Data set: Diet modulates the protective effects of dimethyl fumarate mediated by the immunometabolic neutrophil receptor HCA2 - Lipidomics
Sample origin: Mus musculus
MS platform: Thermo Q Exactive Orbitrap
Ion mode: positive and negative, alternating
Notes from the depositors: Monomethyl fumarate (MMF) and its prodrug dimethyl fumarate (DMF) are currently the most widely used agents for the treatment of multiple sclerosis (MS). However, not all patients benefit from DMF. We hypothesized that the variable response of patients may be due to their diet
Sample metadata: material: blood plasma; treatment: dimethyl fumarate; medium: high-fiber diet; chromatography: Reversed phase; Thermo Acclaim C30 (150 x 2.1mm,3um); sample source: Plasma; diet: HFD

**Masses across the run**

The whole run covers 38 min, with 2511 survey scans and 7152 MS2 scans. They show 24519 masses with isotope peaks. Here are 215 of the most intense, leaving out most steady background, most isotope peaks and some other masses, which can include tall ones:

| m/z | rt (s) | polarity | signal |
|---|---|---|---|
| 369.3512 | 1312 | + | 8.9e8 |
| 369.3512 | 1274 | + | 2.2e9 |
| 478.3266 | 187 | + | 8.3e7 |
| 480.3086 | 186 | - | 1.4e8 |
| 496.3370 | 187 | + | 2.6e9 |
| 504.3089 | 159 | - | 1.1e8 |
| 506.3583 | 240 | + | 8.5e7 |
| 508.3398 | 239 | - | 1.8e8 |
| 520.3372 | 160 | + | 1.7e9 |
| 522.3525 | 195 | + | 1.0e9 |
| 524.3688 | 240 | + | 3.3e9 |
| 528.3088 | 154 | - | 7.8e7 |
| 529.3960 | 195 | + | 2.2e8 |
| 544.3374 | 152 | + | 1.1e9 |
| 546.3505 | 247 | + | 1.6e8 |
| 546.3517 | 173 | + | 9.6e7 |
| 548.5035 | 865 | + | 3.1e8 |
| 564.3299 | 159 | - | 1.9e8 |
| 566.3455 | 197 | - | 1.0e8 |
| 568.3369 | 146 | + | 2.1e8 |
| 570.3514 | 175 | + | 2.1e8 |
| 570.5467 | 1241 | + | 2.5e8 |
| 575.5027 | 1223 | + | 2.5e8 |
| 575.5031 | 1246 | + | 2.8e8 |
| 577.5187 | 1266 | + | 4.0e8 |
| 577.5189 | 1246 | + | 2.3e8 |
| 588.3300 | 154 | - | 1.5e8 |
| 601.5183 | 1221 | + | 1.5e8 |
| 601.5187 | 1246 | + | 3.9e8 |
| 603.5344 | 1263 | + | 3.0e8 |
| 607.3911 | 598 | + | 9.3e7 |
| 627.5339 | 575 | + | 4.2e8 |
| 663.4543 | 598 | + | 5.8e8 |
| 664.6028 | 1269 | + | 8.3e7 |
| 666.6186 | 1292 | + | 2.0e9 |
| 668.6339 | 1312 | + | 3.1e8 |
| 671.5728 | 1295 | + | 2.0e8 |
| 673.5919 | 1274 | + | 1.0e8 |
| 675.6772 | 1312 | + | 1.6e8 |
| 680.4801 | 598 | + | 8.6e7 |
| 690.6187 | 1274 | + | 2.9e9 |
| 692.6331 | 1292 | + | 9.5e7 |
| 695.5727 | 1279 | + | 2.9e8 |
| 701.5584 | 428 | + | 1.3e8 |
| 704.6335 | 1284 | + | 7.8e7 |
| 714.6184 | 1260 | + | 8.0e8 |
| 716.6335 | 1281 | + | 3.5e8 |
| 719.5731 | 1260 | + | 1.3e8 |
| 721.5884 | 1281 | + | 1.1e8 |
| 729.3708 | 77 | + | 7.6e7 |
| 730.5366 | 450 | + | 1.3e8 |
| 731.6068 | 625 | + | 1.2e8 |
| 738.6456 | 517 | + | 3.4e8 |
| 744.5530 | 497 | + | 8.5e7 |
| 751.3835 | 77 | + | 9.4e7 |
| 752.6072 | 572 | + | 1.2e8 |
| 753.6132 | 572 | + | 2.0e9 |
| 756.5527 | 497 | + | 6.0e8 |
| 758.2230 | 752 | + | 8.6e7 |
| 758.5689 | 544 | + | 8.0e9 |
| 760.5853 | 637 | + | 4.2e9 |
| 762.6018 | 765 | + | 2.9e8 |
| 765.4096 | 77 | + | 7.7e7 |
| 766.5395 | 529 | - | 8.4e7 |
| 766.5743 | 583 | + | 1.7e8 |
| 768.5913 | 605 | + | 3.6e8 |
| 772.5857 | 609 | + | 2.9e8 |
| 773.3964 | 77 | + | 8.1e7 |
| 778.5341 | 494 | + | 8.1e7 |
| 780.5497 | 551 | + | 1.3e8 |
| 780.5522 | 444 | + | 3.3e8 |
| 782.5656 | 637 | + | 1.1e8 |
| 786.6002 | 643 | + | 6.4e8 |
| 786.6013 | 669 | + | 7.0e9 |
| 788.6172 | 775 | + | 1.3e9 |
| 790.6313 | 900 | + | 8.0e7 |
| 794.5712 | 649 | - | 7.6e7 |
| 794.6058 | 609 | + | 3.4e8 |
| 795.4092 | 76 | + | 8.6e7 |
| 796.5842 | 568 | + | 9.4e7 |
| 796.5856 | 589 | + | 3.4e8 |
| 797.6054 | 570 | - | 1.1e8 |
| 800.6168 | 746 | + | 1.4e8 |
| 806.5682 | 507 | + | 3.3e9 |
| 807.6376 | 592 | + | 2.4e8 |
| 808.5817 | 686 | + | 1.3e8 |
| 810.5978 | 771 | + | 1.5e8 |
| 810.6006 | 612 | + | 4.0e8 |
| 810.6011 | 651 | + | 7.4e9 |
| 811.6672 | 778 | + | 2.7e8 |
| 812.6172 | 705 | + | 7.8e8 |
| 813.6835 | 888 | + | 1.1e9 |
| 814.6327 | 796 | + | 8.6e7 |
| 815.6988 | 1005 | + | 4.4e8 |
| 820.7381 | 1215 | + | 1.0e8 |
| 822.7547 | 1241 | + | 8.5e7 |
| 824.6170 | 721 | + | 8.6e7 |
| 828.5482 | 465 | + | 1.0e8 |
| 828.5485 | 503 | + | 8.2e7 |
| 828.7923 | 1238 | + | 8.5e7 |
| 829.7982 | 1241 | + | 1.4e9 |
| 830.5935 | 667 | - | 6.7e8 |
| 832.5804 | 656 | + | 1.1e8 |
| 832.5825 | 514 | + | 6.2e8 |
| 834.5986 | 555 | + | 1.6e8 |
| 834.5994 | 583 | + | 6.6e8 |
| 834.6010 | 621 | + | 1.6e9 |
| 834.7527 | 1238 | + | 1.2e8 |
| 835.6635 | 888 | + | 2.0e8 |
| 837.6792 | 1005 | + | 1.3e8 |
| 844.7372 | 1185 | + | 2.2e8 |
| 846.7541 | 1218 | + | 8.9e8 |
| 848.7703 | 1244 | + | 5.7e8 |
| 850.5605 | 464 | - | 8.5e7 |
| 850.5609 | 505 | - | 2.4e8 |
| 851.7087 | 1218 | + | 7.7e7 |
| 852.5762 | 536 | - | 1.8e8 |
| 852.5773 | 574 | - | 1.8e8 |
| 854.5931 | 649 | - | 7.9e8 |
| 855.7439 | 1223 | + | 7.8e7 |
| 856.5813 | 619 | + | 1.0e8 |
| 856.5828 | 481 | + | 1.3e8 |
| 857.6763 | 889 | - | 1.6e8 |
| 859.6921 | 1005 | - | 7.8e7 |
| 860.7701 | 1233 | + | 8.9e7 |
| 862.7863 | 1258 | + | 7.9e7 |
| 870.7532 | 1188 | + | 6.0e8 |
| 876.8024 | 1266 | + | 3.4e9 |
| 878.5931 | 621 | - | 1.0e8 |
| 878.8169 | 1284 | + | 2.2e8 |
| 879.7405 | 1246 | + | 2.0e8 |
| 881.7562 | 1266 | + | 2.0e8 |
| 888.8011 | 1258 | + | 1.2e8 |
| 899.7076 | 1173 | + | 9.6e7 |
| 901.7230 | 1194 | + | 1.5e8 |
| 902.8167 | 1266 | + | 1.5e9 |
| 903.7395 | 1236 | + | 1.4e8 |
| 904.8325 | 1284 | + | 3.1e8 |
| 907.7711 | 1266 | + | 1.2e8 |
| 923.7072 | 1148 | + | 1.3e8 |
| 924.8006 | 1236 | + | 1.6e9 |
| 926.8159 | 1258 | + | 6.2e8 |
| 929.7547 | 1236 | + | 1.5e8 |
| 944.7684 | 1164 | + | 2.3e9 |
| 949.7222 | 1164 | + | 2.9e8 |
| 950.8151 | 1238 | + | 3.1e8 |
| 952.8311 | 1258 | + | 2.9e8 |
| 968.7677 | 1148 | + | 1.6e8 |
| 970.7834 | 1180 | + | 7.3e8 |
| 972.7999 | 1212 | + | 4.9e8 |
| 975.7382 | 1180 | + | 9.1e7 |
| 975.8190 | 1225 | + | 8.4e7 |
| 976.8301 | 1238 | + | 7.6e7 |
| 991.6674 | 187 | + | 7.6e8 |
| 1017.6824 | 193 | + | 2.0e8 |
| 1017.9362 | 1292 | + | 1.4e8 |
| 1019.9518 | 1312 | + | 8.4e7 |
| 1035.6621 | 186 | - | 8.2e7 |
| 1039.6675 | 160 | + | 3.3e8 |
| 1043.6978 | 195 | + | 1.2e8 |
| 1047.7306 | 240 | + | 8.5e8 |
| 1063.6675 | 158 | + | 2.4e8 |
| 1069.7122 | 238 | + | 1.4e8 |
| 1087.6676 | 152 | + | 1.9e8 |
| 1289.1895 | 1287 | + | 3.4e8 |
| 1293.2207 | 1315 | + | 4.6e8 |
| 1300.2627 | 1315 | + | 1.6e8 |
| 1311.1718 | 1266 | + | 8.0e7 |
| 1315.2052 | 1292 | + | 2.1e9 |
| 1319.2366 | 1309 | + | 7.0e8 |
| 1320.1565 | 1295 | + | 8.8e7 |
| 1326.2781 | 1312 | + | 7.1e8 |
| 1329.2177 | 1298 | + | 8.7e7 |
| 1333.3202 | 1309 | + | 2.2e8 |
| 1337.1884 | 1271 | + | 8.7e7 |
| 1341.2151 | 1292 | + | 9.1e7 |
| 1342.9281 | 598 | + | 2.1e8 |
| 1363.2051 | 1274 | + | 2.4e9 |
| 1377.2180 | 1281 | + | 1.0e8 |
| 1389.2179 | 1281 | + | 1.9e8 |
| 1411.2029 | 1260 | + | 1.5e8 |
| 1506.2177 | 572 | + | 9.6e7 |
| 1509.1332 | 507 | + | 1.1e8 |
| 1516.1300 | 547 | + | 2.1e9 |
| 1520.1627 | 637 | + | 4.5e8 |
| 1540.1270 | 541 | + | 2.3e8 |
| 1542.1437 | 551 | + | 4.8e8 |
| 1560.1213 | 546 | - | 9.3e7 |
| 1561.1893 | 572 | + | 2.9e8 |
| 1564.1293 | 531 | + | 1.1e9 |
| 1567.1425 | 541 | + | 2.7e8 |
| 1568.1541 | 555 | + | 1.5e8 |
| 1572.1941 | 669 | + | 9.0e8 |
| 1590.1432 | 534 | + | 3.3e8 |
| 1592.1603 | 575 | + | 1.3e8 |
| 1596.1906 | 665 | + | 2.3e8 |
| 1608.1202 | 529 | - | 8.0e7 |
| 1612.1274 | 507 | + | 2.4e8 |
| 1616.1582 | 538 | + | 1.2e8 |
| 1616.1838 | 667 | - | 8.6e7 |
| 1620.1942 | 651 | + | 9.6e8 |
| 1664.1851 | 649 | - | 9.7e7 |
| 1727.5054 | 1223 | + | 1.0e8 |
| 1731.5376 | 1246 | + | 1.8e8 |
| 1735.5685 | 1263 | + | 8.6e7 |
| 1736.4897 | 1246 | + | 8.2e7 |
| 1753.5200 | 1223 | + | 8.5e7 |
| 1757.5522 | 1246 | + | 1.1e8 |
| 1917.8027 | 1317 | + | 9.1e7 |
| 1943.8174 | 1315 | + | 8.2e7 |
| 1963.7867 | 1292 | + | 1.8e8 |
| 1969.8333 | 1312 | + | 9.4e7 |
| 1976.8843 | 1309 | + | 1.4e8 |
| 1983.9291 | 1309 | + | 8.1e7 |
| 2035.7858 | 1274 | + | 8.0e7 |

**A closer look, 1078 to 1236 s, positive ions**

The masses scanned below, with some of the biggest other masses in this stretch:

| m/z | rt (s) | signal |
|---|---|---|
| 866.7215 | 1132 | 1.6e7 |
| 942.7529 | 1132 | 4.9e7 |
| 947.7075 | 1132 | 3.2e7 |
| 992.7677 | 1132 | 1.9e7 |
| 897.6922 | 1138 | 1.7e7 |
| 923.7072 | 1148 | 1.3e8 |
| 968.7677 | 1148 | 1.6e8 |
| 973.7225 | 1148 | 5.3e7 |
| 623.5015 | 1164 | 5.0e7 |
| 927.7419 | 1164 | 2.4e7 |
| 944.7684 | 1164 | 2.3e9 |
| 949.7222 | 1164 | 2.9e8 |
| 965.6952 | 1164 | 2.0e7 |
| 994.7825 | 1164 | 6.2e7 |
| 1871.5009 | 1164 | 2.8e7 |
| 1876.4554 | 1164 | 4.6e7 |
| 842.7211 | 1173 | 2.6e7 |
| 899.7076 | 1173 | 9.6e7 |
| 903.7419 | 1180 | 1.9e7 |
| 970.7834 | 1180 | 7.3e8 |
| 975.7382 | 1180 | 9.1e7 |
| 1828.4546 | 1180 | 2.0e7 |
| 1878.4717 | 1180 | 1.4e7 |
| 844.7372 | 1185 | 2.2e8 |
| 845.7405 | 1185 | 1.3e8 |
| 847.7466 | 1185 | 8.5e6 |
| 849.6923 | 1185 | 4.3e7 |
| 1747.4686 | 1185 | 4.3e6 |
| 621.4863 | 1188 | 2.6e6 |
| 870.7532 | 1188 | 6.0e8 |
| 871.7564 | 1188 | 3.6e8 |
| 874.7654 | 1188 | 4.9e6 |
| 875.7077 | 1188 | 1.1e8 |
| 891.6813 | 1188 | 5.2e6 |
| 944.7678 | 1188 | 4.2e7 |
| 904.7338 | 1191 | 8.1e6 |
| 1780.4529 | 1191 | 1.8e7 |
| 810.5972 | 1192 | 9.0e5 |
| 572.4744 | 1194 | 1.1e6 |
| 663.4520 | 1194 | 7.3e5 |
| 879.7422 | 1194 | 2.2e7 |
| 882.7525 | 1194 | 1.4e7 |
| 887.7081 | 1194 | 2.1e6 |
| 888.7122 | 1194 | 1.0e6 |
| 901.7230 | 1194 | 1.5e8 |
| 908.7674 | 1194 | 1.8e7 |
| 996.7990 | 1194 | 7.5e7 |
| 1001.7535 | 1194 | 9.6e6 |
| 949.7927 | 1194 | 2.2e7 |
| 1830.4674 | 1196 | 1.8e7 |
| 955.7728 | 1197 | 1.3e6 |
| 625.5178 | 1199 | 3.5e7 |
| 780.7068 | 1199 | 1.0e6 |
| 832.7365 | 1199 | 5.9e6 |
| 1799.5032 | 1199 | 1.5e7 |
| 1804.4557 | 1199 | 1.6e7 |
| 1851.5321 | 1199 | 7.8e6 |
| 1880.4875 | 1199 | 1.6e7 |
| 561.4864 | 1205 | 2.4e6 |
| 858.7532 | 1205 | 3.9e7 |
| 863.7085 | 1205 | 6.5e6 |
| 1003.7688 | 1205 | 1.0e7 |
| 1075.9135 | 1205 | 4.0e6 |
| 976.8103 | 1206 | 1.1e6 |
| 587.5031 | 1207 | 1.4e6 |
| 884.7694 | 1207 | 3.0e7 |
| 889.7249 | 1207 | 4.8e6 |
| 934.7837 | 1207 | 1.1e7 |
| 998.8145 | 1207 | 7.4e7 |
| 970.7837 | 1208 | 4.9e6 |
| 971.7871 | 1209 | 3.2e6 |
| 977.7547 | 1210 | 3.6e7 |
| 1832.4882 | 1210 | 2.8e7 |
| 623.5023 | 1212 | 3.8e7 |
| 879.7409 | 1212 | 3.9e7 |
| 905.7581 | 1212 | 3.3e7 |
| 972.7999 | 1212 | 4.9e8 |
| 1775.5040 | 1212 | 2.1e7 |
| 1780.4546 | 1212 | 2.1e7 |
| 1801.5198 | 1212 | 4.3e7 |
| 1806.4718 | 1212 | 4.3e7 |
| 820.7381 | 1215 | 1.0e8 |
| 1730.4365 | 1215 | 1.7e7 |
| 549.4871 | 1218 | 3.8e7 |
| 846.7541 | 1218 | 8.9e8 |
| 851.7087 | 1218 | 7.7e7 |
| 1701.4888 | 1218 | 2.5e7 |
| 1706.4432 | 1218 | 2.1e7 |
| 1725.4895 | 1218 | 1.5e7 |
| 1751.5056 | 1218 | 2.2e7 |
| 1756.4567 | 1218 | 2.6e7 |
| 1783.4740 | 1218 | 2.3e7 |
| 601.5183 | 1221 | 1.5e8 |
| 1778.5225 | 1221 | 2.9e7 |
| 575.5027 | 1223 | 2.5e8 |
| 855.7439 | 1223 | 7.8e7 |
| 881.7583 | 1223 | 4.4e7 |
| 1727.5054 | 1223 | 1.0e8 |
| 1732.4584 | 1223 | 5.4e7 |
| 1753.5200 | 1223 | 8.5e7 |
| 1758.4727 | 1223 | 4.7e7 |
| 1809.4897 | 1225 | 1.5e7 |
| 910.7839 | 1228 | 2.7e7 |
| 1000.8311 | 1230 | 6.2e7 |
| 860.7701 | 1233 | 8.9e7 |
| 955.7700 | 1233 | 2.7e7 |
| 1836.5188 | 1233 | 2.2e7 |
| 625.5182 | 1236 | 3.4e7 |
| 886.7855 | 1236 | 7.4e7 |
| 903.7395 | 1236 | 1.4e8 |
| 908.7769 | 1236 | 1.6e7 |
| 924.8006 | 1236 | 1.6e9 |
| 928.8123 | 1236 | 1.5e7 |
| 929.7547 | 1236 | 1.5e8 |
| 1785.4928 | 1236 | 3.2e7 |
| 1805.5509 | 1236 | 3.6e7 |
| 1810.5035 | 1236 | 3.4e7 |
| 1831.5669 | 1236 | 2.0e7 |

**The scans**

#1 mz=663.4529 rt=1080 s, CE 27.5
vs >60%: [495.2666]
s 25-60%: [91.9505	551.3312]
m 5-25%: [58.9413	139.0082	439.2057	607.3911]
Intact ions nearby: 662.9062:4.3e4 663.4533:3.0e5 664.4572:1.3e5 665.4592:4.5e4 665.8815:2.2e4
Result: [M+H]+ of C42H63O4P; probably Tris(2,4-di-tert-butylphenyl)phosphate, CC(C)(C)c1ccc(OP(=O)(Oc2ccc(C(C)(C)C)cc2C(C)(C)C)Oc2ccc(C(C)(C)C)cc2C(C)(C)C)c(C(C)(C)C)c1 or a near isomer. Class: Organic phosphoric acids and derivatives.
Fragment ions: 439.2057: C26H32O4P+; 495.2666: C30H40O4P+ (loss of C12H24); 551.3312: C34H48O4P+ (loss of C8H16); 607.3911: C38H56O4P+ (loss of C4H8)
Possible structures for C42H63O4P [M+H]+ (probability): 0.48 Tris(2,4-di-tert-butylphenyl)phosphate, CC(C)(C)c1ccc(OP(=O)(Oc2ccc(C(C)(C)C)cc2C(C)(C)C)Oc2ccc(C(C)(C)C)cc2C(C)(C)C)c(C(C)(C)C)c1; 0.04 tris(3,5-ditert-butylphenyl) phosphate, CC(C)(C)c1cc(OP(=O)(Oc2cc(C(C)(C)C)cc(C(C)(C)C)c2)Oc2cc(C(C)(C)C)cc(C(C)(C)C)c2)cc(C(C)(C)C)c1; 0.48 none of these

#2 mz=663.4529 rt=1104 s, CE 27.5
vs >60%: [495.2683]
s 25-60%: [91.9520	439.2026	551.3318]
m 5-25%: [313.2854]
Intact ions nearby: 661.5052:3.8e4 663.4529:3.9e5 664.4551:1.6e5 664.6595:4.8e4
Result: [M+H]+ of C42H63O4P; probably Tris(2,4-di-tert-butylphenyl)phosphate, CC(C)(C)c1ccc(OP(=O)(Oc2ccc(C(C)(C)C)cc2C(C)(C)C)Oc2ccc(C(C)(C)C)cc2C(C)(C)C)c(C(C)(C)C)c1 or a near isomer.
Fragment ions: 439.2026: C26H32O4P+; 495.2683: C30H40O4P+ (loss of C12H24); 551.3318: C34H48O4P+ (loss of C8H16)
Possible structures for C42H63O4P [M+H]+ (probability): 0.38 Tris(2,4-di-tert-butylphenyl)phosphate, CC(C)(C)c1ccc(OP(=O)(Oc2ccc(C(C)(C)C)cc2C(C)(C)C)Oc2ccc(C(C)(C)C)cc2C(C)(C)C)c(C(C)(C)C)c1; 0.04 tris(3,5-ditert-butylphenyl) phosphate, CC(C)(C)c1cc(OP(=O)(Oc2cc(C(C)(C)C)cc(C(C)(C)C)c2)Oc2cc(C(C)(C)C)cc(C(C)(C)C)c2)cc(C(C)(C)C)c1; 0.58 none of these

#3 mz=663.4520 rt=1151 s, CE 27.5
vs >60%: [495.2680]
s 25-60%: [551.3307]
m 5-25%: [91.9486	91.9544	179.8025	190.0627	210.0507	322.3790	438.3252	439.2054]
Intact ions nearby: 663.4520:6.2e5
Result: [M+H]+ of C42H63O4P; probably Tris(2,4-di-tert-butylphenyl)phosphate, CC(C)(C)c1ccc(OP(=O)(Oc2ccc(C(C)(C)C)cc2C(C)(C)C)Oc2ccc(C(C)(C)C)cc2C(C)(C)C)c(C(C)(C)C)c1 or a near isomer.
Fragment ions: 439.2054: C26H32O4P+; 495.2680: C30H40O4P+ (loss of C12H24); 551.3307: C34H48O4P+ (loss of C8H16)
Possible structures for C42H63O4P [M+H]+ (probability): 0.37 Tris(2,4-di-tert-butylphenyl)phosphate, CC(C)(C)c1ccc(OP(=O)(Oc2ccc(C(C)(C)C)cc2C(C)(C)C)Oc2ccc(C(C)(C)C)cc2C(C)(C)C)c(C(C)(C)C)c1; 0.07 tris(3,5-ditert-butylphenyl) phosphate, CC(C)(C)c1cc(OP(=O)(Oc2cc(C(C)(C)C)cc(C(C)(C)C)c2)Oc2cc(C(C)(C)C)cc(C(C)(C)C)c2)cc(C(C)(C)C)c1; 0.56 none of these

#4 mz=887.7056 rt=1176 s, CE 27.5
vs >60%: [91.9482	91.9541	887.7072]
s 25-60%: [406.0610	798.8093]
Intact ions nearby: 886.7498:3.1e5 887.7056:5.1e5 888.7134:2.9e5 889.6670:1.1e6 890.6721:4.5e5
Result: Ion formula C56H96NaO6+; adduct and structure open. This ion alone may not settle the call. Much of the strong signal is not assigned to this ion.

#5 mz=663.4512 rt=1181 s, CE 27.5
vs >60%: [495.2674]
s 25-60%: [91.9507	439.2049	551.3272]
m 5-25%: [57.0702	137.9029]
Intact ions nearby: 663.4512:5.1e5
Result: [M+H]+ of C42H63O4P; probably Tris(2,4-di-tert-butylphenyl)phosphate, CC(C)(C)c1ccc(OP(=O)(Oc2ccc(C(C)(C)C)cc2C(C)(C)C)Oc2ccc(C(C)(C)C)cc2C(C)(C)C)c(C(C)(C)C)c1 or a near isomer. Class: Organic phosphoric acids and derivatives.
Fragment ions: 57.0702: C4H9+; 439.2049: C26H32O4P+; 495.2674: C30H40O4P+ (loss of C12H24); 551.3272: C34H48O4P+ (loss of C8H16)
Possible structures for C42H63O4P [M+H]+ (probability): 0.41 Tris(2,4-di-tert-butylphenyl)phosphate, CC(C)(C)c1ccc(OP(=O)(Oc2ccc(C(C)(C)C)cc2C(C)(C)C)Oc2ccc(C(C)(C)C)cc2C(C)(C)C)c(C(C)(C)C)c1; 0.03 tris(3,5-ditert-butylphenyl) phosphate, CC(C)(C)c1cc(OP(=O)(Oc2cc(C(C)(C)C)cc(C(C)(C)C)c2)Oc2cc(C(C)(C)C)cc(C(C)(C)C)c2)cc(C(C)(C)C)c1; 0.56 none of these

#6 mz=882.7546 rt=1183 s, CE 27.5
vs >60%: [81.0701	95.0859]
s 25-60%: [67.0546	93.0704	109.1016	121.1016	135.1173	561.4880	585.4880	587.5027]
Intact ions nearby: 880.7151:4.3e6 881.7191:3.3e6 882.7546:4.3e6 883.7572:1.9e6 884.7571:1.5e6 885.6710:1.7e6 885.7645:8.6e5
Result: Lipid: TG 53:6 (C56H96O6, [M+NH4]+).
Fragment ions: 67.0546: C5H7+; 81.0701: C6H9+; 93.0704: C7H9+; 95.0859: C7H11+; 109.1016: C8H13+; 121.1016: C9H13+; 135.1173: C10H15+; 561.4880: C36H65O4+; 585.4880: C38H65O4+; 587.5027: C38H67O4+

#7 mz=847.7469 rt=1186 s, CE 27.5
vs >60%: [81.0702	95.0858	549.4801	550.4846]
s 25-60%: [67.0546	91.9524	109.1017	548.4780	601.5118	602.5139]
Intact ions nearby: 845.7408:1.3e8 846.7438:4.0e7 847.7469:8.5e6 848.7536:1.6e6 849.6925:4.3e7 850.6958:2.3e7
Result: Tentative composition C52H99N2O6+. This ion alone may not settle the call.
Fragment ions: 67.0546: C5H7+; 81.0702: C6H9+; 95.0858: C7H11+; 109.1017: C8H13+; 550.4846: C34H64NO4+; 602.5139: C38H68NO4+

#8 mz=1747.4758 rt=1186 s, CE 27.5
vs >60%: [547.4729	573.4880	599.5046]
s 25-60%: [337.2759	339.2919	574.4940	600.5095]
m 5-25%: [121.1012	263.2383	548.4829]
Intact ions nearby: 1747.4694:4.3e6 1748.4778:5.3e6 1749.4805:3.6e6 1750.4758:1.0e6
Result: Ion formula C112H196NO12+; adduct and structure open. This ion alone may not settle the call. Much of the strong signal is not assigned to this ion.

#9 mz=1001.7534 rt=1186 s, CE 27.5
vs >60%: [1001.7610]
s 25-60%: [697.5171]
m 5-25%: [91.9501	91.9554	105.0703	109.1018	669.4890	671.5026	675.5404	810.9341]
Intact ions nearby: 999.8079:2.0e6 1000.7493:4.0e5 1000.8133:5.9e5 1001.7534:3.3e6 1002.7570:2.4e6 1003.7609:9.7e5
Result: Tentative composition C65H102NaO6+.
Fragment ions: 105.0703: C8H9+; 109.1018: C8H13+; 675.5404: C45H71O4+; 1001.7610: C65H102NaO6+ precursor

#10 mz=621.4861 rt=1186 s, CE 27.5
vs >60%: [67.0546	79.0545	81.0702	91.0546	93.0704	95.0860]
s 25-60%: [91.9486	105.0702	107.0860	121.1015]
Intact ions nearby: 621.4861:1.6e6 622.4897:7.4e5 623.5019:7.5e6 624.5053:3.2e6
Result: Tentative composition C41H65O4+.
Fragment ions: 67.0546: C5H7+; 79.0545: C6H7+; 81.0702: C6H9+; 91.0546: C7H7+; 93.0704: C7H9+; 95.0860: C7H11+; 105.0702: C8H9+; 107.0860: C8H11+; 121.1015: C9H13+

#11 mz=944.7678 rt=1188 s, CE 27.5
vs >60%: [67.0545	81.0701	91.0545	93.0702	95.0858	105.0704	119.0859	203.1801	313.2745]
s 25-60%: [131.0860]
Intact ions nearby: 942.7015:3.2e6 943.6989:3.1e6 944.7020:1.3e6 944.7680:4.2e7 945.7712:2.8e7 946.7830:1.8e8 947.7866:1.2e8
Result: Tentative composition C61H102NO6+. This scan alone may not settle the call.
Fragment ions: 67.0545: C5H7+; 81.0701: C6H9+; 91.0545: C7H7+; 93.0702: C7H9+; 95.0858: C7H11+; 105.0704: C8H9+; 119.0859: C9H11+; 131.0860: C10H11+; 203.1801: C15H23+; 313.2745: C19H37O3+

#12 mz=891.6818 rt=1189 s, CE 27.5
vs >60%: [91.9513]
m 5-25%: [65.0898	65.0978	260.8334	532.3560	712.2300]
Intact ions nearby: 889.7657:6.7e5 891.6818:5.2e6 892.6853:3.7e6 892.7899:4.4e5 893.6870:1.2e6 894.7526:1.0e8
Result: Tentative composition C55H96KO6+. This ion alone may not settle the call. Much of the strong signal is not assigned to this ion.

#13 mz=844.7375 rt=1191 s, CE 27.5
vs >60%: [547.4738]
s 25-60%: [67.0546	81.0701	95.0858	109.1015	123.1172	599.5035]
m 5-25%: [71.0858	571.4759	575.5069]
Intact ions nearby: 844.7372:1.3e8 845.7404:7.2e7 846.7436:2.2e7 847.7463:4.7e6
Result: Lipid: TG 50:4 (C53H94O6, [M+NH4]+).
Fragment ions: 67.0546: C5H7+; 71.0858: C5H11+; 81.0701: C6H9+; 95.0858: C7H11+; 109.1015: C8H13+; 123.1172: C9H15+; 547.4738: C35H63O4+; 571.4759: C37H63O4+; 575.5069: C37H67O4+; 599.5035: C39H67O4+

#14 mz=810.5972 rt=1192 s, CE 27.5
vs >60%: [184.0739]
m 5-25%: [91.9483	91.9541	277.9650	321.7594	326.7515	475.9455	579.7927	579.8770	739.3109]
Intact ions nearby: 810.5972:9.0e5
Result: phosphatidylcholine; PC 38:4; C46H84NO8P; [M+H]+.
Fragment ions: 184.0739: C5H15NO4P+

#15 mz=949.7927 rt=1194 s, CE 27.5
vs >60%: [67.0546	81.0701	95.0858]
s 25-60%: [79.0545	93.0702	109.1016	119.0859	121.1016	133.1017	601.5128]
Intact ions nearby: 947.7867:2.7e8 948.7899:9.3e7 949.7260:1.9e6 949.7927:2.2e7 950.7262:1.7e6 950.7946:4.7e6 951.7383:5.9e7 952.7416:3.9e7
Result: Ion formula C60H105N2O6+; adduct and structure open. This ion alone may not settle the call.
Fragment ions: 67.0546: C5H7+; 79.0545: C6H7+; 81.0701: C6H9+; 93.0702: C7H9+; 95.0858: C7H11+; 109.1016: C8H13+; 119.0859: C9H11+; 121.1016: C9H13+; 133.1017: C10H13+

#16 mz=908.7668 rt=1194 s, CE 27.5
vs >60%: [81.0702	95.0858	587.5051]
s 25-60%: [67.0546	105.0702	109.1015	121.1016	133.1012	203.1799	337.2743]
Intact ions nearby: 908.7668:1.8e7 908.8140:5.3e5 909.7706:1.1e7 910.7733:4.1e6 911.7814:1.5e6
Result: triacylglycerol; TG 55:7; C58H98O6; [M+NH4]+.
Fragment ions: 67.0546: C5H7+; 81.0702: C6H9+; 95.0858: C7H11+; 105.0702: C8H9+; 109.1015: C8H13+; 121.1016: C9H13+; 133.1012: C10H13+; 203.1799: C15H23+; 337.2743: C21H37O3+; 587.5051: C38H67O4+

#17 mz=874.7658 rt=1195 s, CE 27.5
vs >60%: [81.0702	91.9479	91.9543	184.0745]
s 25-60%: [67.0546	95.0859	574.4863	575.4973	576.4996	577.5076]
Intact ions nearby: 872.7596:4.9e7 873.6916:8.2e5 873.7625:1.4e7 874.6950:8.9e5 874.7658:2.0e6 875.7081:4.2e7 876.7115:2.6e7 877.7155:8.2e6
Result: ether phosphatidylcholine; PC O-43:0; C51H104NO7P; [M+H]+.
Fragment ions: 67.0546: C5H7+; 81.0702: C6H9+; 95.0859: C7H11+; 184.0745: C5H15NO4P+

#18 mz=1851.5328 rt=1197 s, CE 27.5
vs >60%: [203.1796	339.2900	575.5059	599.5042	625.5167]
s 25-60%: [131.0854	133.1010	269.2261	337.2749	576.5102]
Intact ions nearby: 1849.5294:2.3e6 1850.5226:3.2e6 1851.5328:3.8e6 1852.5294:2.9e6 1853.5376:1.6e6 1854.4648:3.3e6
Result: Tentative composition C120H204NO12+. This ion alone may not settle the call.
Fragment ions: 131.0854: C10H11+; 133.1010: C10H13+; 203.1796: C15H23+; 269.2261: C20H29+; 337.2749: C21H37O3+; 339.2900: C21H39O3+

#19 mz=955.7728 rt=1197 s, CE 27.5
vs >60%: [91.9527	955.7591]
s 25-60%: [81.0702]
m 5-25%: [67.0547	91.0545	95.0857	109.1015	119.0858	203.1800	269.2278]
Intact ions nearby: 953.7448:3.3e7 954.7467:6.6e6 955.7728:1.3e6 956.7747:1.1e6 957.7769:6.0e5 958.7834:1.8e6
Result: Tentative composition C63H103O6+. This ion alone may not settle the call.
Fragment ions: 67.0547: C5H7+; 81.0702: C6H9+; 91.0545: C7H7+; 95.0857: C7H11+; 109.1015: C8H13+; 119.0858: C9H11+; 203.1800: C15H23+; 269.2278: C20H29+

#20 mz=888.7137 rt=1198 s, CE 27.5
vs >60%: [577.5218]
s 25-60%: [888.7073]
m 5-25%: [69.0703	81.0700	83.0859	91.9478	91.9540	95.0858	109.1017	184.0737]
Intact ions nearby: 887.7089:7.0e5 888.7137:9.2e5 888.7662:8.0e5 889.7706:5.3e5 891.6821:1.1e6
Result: Small ions: 109.1017 C8H13+, 95.0858 C7H11+, 83.0859 C6H11+, 81.0700 C6H9+, 69.0703 C5H9+. No confident formula. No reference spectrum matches.

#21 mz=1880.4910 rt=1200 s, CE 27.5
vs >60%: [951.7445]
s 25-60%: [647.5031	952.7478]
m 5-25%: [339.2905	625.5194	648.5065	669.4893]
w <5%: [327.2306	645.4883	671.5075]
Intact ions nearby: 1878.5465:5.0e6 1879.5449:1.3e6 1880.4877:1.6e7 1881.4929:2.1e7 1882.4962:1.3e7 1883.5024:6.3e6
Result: Tentative composition C122H200NaO12+. This ion alone may not settle the call. Much of the strong signal is not assigned to this ion.

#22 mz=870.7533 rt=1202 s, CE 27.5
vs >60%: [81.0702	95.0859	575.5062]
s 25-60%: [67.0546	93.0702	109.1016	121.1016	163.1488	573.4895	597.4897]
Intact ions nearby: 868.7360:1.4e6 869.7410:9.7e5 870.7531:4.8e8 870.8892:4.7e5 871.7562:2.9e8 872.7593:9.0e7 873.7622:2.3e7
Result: This mass peaks at the same time as that of scan 12, and the two masses fit one molecule, C55H96O6, as [M+K]+ there and [M+NH4]+ here. Lipid: TG 52:5 (C55H96O6, [M+NH4]+). Only the total of carbons and double bonds is known.
Fragment ions: 67.0546: C5H7+; 81.0702: C6H9+; 93.0702: C7H9+; 95.0859: C7H11+; 109.1016: C8H13+; 121.1016: C9H13+; 163.1488: C12H19+; 573.4895: C37H65O4+; 575.5062: C37H67O4+; 597.4897: C39H65O4+

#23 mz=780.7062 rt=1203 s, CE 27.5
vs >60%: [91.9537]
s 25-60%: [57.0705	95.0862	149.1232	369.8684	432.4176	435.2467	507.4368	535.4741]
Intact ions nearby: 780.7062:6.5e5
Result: Tentative composition C48H94NO6+.

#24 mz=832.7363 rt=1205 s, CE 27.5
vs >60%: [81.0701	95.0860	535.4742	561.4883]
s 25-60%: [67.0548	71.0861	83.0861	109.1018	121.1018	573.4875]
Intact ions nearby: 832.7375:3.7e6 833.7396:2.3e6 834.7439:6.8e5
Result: Lipid: TG 49:3 (C52H94O6, [M+NH4]+).
Fragment ions: 67.0548: C5H7+; 71.0861: C5H11+; 81.0701: C6H9+; 83.0861: C6H11+; 95.0860: C7H11+; 109.1018: C8H13+; 121.1018: C9H13+; 535.4742: C34H63O4+; 561.4883: C36H65O4+; 573.4875: C37H65O4+

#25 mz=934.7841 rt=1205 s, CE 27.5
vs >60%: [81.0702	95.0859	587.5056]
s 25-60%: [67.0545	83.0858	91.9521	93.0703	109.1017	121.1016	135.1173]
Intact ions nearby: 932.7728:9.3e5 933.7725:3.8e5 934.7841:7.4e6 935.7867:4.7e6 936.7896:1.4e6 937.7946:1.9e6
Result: Lipid: TG 57:8 (C60H100O6, [M+NH4]+). Sum composition; the individual chains are not resolved.
Fragment ions: 67.0545: C5H7+; 81.0702: C6H9+; 83.0858: C6H11+; 93.0703: C7H9+; 95.0859: C7H11+; 109.1017: C8H13+; 121.1016: C9H13+; 135.1173: C10H15+; 587.5056: C38H67O4+

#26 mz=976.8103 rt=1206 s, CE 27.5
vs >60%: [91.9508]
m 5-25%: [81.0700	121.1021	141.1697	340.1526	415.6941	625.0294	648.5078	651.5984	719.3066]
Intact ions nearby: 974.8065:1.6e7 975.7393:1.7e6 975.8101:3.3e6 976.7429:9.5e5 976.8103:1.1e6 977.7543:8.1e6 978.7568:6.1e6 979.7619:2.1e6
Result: Small ions: 121.1021 C9H13+, 81.0700 C6H9+. No confident formula. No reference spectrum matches.

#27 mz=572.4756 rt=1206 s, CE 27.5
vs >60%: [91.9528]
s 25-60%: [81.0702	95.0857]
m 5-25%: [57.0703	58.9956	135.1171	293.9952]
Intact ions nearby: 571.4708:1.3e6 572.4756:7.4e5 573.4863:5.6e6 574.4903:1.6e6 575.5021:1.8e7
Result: Tentative composition C37H63O4+. The selected precursor is its M+1 isotope peak.

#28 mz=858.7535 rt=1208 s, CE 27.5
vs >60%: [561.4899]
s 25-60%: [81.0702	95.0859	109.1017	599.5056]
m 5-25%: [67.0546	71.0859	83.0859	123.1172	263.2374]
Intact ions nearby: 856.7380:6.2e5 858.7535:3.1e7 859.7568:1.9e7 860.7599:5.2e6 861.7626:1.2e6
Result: Level 3: TG 51:4 | C54H96O6 | [M+NH4]+.
Fragment ions: 67.0546: C5H7+; 71.0859: C5H11+; 81.0702: C6H9+; 83.0859: C6H11+; 95.0859: C7H11+; 109.1017: C8H13+; 123.1172: C9H15+; 263.2374: C18H31O+; 561.4899: C36H65O4+; 599.5056: C39H67O4+

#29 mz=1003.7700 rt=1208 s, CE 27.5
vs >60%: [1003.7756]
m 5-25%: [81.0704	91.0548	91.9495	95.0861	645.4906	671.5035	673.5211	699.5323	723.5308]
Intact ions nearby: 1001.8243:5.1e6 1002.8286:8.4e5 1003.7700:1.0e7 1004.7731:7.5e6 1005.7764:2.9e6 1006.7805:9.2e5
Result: Tentative composition C65H104NaO6+.
Fragment ions: 81.0704: C6H9+; 91.0548: C7H7+; 95.0861: C7H11+; 723.5308: C47H72NaO4+; 1003.7756: C65H104NaO6+ precursor

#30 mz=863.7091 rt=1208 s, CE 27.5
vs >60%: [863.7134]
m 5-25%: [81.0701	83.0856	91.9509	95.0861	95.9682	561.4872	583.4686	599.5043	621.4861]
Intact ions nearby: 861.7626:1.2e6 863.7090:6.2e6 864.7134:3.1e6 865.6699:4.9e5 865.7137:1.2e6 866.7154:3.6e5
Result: Elutes with scan 28, and the two masses fit one molecule, C54H96O6, as [M+NH4]+ there and [M+Na]+ here. So this ion is probably C54H96NaO6+.
Fragment ions: 81.0701: C6H9+; 83.0856: C6H11+; 95.0861: C7H11+; 583.4686: C36H64NaO4+; 621.4861: C39H66NaO4+; 863.7134: C54H96NaO6+ precursor

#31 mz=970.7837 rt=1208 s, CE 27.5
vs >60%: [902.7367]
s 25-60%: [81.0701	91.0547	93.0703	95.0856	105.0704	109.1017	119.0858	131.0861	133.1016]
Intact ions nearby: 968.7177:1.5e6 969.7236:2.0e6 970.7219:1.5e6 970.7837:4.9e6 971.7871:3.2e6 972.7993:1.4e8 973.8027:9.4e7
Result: Ion formula C63H104NO6+; adduct and structure open. Class: Glycerolipids.
Fragment ions: 81.0701: C6H9+; 91.0547: C7H7+; 93.0703: C7H9+; 95.0856: C7H11+; 105.0704: C8H9+; 109.1017: C8H13+; 119.0858: C9H11+; 131.0861: C10H11+; 133.1016: C10H13+; 902.7367: C62H96NO3+

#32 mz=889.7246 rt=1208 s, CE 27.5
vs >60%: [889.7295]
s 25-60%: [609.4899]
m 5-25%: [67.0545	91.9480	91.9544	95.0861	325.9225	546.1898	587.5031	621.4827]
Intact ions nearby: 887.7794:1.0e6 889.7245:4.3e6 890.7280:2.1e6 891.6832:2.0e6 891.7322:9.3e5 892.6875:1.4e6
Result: Tentative composition C56H98NaO6+.
Fragment ions: 67.0545: C5H7+; 95.0861: C7H11+; 621.4827: C39H66NaO4+; 889.7295: C56H98NaO6+ precursor

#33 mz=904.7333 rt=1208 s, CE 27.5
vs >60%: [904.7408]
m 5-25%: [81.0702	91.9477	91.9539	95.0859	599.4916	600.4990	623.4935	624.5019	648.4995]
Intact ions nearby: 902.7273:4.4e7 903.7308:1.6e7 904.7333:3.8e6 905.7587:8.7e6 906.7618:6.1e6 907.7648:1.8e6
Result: Tentative composition C56H99NNaO6+. This ion alone may not settle the call.
Fragment ions: 81.0702: C6H9+; 95.0859: C7H11+; 648.4995: C40H67NNaO4+; 904.7408: C56H99NNaO6+ precursor

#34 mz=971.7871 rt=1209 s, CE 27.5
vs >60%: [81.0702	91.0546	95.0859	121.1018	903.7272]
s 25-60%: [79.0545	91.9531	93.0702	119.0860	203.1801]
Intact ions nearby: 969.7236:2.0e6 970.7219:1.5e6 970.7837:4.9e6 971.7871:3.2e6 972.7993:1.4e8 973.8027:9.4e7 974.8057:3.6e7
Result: Precursor loses C5H8 to 903.7272. Small ions: 121.1018 C9H13+, 119.0860 C9H11+, 95.0859 C7H11+, 93.0702 C7H9+, 91.0546 C7H7+, 81.0702 C6H9+, 79.0545 C6H7+. Possible markers: 91.0546 (benzyl or tropylium). No confident formula. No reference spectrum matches.

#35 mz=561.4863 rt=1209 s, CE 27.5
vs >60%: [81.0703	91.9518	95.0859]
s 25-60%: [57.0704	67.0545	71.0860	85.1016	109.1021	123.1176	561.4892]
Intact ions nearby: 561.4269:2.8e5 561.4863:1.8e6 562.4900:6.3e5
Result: Ion formula C36H65O4+; adduct and structure open. This scan alone may not settle the call.
Fragment ions: 57.0704: C4H9+; 67.0545: C5H7+; 71.0860: C5H11+; 81.0703: C6H9+; 85.1016: C6H13+; 95.0859: C7H11+; 109.1021: C8H13+; 123.1176: C9H15+; 561.4892: C36H65O4+ precursor

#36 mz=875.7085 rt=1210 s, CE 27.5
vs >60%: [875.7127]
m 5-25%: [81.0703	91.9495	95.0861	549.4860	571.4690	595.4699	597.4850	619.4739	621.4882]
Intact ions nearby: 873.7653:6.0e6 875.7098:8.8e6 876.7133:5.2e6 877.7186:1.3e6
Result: Appears at about the same time as scan 22, and the two masses fit one molecule, C55H96O6, as [M+NH4]+ there and [M+Na]+ here. So this ion is probably C55H96NaO6+.
Fragment ions: 81.0703: C6H9+; 95.0861: C7H11+; 571.4690: C35H64NaO4+; 619.4739: C39H64NaO4+; 875.7127: C55H96NaO6+ precursor

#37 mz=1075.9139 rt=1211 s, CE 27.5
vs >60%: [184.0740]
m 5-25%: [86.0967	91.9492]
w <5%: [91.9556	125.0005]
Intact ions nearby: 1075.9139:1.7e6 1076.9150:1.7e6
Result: [M+H]+ of C65H123N2O7P; a weak lead is CCCCCC=CCC=CCCCCCCCCCCCC(=O)NC(COP(=O)([O-])OCC[N+](C)(C)C)C(C=CCCCCCCCCCCCCC)OC(=O)CCCCCCCCCC=CCCCCCCCC or something close to it.
Fragment ions: 86.0967: C5H12N+; 184.0740: C5H15NO4P+

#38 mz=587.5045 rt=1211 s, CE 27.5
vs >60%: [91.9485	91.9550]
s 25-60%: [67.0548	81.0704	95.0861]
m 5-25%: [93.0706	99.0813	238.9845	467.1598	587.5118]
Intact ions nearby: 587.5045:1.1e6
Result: Appears at about the same time as scan 32, which has this ion among its fragments, so it may be a piece formed before the scan. From this scan alone: Ion formula C38H67O4+; adduct and structure open. This scan alone may not settle the call. Much of the strong signal is not assigned to this ion.

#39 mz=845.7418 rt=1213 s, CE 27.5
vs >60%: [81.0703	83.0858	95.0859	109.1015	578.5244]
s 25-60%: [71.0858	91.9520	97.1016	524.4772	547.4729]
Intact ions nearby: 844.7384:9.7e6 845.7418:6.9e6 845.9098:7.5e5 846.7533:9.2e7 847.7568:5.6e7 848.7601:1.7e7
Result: Tentative composition C53H98NO6+.

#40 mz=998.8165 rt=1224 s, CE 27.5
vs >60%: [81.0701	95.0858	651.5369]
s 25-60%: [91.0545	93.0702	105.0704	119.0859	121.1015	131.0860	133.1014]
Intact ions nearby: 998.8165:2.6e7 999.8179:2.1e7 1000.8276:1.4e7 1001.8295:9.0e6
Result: Level 3: TG 62:11 | C65H104O6 | [M+NH4]+. Only the total of carbons and double bonds is known.
Fragment ions: 81.0701: C6H9+; 91.0545: C7H7+; 93.0702: C7H9+; 95.0858: C7H11+; 105.0704: C8H9+; 119.0859: C9H11+; 121.1015: C9H13+; 131.0860: C10H11+; 133.1014: C10H13+; 651.5369: C43H71O4+

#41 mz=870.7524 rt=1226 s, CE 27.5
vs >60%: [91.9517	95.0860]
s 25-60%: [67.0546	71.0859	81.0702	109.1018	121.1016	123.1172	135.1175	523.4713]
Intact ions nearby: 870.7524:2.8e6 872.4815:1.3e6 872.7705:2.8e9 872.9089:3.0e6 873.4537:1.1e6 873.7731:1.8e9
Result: This mass peaks at the same time as that of scan 12, and the two masses fit one molecule, C55H96O6, as [M+K]+ there and [M+NH4]+ here. triacylglycerol; TG 52:5; C55H96O6; [M+NH4]+.
Fragment ions: 67.0546: C5H7+; 71.0859: C5H11+; 81.0702: C6H9+; 95.0860: C7H11+; 109.1018: C8H13+; 121.1016: C9H13+; 123.1172: C9H15+; 135.1175: C10H15+; 523.4713: C33H63O4+

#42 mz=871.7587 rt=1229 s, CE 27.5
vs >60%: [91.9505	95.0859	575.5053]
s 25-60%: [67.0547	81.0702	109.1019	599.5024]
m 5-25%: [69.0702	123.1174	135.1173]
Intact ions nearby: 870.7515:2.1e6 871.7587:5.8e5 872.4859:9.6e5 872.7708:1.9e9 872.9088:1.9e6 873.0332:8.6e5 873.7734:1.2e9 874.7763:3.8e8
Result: Tentative composition C55H100NO6+.

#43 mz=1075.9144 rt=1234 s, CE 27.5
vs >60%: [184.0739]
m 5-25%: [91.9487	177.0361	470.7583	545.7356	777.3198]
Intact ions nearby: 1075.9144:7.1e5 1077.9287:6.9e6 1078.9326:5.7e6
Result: Tentative composition C65H124N2O7P+.
Fragment ions: 184.0739: C5H15NO4P+

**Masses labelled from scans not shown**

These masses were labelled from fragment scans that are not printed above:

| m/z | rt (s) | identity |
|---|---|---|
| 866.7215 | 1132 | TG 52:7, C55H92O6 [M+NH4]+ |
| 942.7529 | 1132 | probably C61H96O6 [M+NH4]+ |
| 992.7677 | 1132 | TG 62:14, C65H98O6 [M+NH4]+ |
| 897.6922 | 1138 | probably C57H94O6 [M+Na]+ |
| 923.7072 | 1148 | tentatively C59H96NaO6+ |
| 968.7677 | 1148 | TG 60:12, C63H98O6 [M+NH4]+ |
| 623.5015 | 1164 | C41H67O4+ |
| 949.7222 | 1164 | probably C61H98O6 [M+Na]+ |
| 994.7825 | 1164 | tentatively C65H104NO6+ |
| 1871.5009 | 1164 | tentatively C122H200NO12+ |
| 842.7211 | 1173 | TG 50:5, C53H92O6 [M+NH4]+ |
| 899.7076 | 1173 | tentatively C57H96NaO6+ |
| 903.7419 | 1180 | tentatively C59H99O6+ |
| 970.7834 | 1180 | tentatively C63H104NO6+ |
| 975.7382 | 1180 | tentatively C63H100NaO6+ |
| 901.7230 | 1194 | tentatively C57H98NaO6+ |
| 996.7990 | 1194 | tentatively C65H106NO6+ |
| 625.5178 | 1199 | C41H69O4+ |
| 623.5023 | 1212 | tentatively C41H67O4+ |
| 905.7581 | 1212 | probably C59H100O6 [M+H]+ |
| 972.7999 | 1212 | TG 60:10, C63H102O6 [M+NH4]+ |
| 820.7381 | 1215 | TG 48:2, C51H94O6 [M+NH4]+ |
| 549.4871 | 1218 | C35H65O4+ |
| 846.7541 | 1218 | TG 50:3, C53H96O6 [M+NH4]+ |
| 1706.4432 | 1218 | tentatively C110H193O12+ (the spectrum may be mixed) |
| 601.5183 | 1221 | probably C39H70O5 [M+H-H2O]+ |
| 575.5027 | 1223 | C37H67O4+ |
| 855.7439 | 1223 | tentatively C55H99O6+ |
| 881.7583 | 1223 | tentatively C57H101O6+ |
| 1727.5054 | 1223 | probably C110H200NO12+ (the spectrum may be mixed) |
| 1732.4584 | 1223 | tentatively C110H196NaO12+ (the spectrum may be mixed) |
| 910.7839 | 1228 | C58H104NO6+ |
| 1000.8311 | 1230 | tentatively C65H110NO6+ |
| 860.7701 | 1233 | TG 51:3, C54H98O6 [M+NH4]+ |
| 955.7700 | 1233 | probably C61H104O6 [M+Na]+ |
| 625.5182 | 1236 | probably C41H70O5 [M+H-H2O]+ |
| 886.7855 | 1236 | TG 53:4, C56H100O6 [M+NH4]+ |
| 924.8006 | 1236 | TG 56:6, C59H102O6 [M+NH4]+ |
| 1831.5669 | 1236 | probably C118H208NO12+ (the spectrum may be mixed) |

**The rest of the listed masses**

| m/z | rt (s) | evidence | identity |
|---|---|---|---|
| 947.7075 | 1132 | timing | probably [M+Na]+ of the molecule that gives 942.7529 (C61H96O6) |
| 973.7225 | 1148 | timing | probably [M+Na]+ of the molecule that gives 968.7677 (TG 60:12) |
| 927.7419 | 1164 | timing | probably [M+H]+ of the molecule that gives 949.7222 (C61H98O6) |
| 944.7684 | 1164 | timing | probably [M+NH4]+ of the molecule that gives 949.7222 (C61H98O6) |
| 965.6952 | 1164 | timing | probably [M+K]+ of the molecule that gives 949.7222 (C61H98O6) |
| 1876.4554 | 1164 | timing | probably [2M+Na]+ of the molecule that gives 949.7222 (C61H98O6) |
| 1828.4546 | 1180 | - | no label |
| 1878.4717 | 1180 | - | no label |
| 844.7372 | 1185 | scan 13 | TG 50:4, C53H94O6 [M+NH4]+ |
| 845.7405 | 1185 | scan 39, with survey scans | probably an isotope peak of 844.7372 |
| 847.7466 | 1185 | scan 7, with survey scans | probably an isotope peak of 844.7372, and not the ion that its scan alone suggests |
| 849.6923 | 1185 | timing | probably [M+Na]+ of the molecule that gives 844.7372 (TG 50:4) |
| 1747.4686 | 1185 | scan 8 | probably C112H196NO12+ (the spectrum may be mixed) |
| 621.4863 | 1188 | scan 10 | tentatively C41H65O4+ |
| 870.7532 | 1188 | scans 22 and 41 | TG 52:5, C55H96O6 [M+NH4]+ |
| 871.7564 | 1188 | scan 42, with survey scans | probably an isotope peak of 870.7532 |
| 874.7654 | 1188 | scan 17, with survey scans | probably an isotope peak of 870.7532, and not the ion that its scan alone suggests |
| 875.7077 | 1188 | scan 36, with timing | probably [M+Na]+ of the molecule that gives 870.7532 (TG 52:5) |
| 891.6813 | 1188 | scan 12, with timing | probably [M+K]+ of the molecule that gives 870.7532 (TG 52:5) |
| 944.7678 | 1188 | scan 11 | tentatively C61H102NO6+ |
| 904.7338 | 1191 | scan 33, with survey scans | probably an isotope peak of 901.7230, and not the ion that its scan alone suggests |
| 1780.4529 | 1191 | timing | probably [2M+Na]+ of the molecule that gives 901.7230 (tentatively C57H98O6) |
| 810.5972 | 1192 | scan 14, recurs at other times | PC 38:4, C46H84NO8P [M+H]+ (perhaps background, or a peak's tail) |
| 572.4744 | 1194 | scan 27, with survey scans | probably an isotope peak of 571.4700 |
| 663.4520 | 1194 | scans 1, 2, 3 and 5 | likely Tris(2,4-di-tert-butylphenyl)phosphate or an isomer, C42H63O4P [M+H]+, usually a lab contaminant |
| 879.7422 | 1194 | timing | probably [M+H]+ of the molecule that gives 901.7230 (tentatively C57H98O6) |
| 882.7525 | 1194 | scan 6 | TG 53:6, C56H96O6 [M+NH4]+ |
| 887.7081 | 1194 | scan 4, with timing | probably [M+Na]+ of the molecule that gives 882.7525 (TG 53:6) |
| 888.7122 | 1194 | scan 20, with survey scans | probably an isotope peak of 887.7081 |
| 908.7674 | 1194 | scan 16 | TG 55:7, C58H98O6 [M+NH4]+ |
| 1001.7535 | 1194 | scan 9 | tentatively C65H102NaO6+ |
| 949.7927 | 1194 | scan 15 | probably C60H105N2O6+ |
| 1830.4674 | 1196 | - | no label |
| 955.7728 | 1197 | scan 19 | tentatively C63H103O6+ |
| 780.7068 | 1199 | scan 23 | tentatively C48H94NO6+ |
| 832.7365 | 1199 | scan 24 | TG 49:3, C52H94O6 [M+NH4]+ |
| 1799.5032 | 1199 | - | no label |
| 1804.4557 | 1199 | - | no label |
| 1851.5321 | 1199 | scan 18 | tentatively C120H204NO12+ |
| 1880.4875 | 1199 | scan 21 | tentatively C122H200NaO12+ (the spectrum may be mixed) |
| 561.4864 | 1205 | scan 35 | probably C36H65O4+ |
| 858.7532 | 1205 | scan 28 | TG 51:4, C54H96O6 [M+NH4]+ |
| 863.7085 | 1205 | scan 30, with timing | probably [M+Na]+ of the molecule that gives 858.7532 (TG 51:4) |
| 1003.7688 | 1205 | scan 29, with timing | probably [M+Na]+ of the molecule that gives 998.8145 (TG 62:11) |
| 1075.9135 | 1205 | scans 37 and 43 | tentatively CCCCCC=CCC=CCCCCCCCCCCCC(=O)NC(COP(=O)([O-])OCC[N+](C)(C)C)C(C=CCCCCCCCCCCCCC)OC(=O)CCCCCCCCCC=CCCCCCCCC or an isomer, C65H123N2O7P [M+H]+ |
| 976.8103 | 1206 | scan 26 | no label |
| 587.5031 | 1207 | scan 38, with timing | C38H67O4+, probably an in-source fragment of the molecule that gives 889.7249 (tentatively C56H98NaO6+) |
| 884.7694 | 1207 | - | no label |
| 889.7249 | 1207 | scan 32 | tentatively C56H98NaO6+ |
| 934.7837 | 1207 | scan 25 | TG 57:8, C60H100O6 [M+NH4]+ |
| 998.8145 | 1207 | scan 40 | TG 62:11, C65H104O6 [M+NH4]+ |
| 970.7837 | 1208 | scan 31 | C63H104NO6+ |
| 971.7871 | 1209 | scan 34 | no label |
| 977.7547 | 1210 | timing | probably [M+Na]+ of the molecule that gives 972.7999 (TG 60:10) |
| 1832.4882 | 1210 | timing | probably [2M+Na]+ of the molecule that gives 905.7581 (C59H100O6) |
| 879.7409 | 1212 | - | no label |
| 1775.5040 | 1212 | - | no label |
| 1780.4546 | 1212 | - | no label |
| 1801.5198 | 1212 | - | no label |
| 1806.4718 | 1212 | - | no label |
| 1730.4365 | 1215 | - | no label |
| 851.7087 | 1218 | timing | probably [M+Na]+ of the molecule that gives 846.7541 (TG 50:3) |
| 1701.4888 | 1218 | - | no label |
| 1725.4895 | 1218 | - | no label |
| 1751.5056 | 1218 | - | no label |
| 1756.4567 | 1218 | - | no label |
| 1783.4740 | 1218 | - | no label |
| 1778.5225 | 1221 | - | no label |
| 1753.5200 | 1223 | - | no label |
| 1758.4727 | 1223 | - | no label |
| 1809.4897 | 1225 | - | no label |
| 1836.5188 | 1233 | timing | probably [2M+Na]+ of the molecule that gives 924.8006 (TG 56:6) |
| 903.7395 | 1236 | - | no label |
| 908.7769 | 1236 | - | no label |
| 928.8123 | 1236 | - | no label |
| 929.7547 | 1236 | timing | probably [M+Na]+ of the molecule that gives 924.8006 (TG 56:6) |
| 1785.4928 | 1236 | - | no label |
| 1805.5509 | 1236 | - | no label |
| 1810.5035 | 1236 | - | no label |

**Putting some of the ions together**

- At 1132 s, 2 masses probably come from one molecule, C61H96O6: 942.7529 [M+NH4]+ and 947.7075 [M+Na]+.
- At 1148 s, 2 masses probably come from one molecule, TG 60:12 (C63H98O6): 968.7677 [M+NH4]+ and 973.7225 [M+Na]+.
- At 1164 s, 5 masses probably come from one molecule, C61H98O6: 949.7222 [M+Na]+, 927.7419 [M+H]+, 944.7684 [M+NH4]+, 965.6952 [M+K]+ and 1876.4554 [2M+Na]+.
- At 1185 s, 2 masses probably come from one molecule, TG 50:4 (C53H94O6): 844.7372 [M+NH4]+ and 849.6923 [M+Na]+.
- At 1188 s, 3 masses probably come from one molecule, TG 52:5 (C55H96O6): 870.7532 [M+NH4]+, 875.7077 [M+Na]+ and 891.6813 [M+K]+.
- At 1194 s, 2 masses probably come from one molecule, TG 53:6 (C56H96O6): 882.7525 [M+NH4]+ and 887.7081 [M+Na]+.
- At 1194 s, 3 masses probably come from one molecule, C57H98O6: 901.7230 [M+Na]+, 879.7422 [M+H]+ and 1780.4529 [2M+Na]+.
- At 1205 s, 2 masses probably come from one molecule, TG 51:4 (C54H96O6): 858.7532 [M+NH4]+ and 863.7085 [M+Na]+.
- At 1207 s, 2 masses probably come from one molecule, TG 62:11 (C65H104O6): 998.8145 [M+NH4]+ and 1003.7688 [M+Na]+.
- At 1212 s, 2 masses probably come from one molecule, TG 60:10 (C63H102O6): 972.7999 [M+NH4]+ and 977.7547 [M+Na]+.
- At 1212 s, 2 masses probably come from one molecule, C59H100O6: 905.7581 [M+H]+ and 1832.4882 [2M+Na]+.
- At 1218 s, 2 masses probably come from one molecule, TG 50:3 (C53H96O6): 846.7541 [M+NH4]+ and 851.7087 [M+Na]+.
- At 1236 s, 3 masses probably come from one molecule, TG 56:6 (C59H102O6): 924.8006 [M+NH4]+, 929.7547 [M+Na]+ and 1836.5188 [2M+Na]+.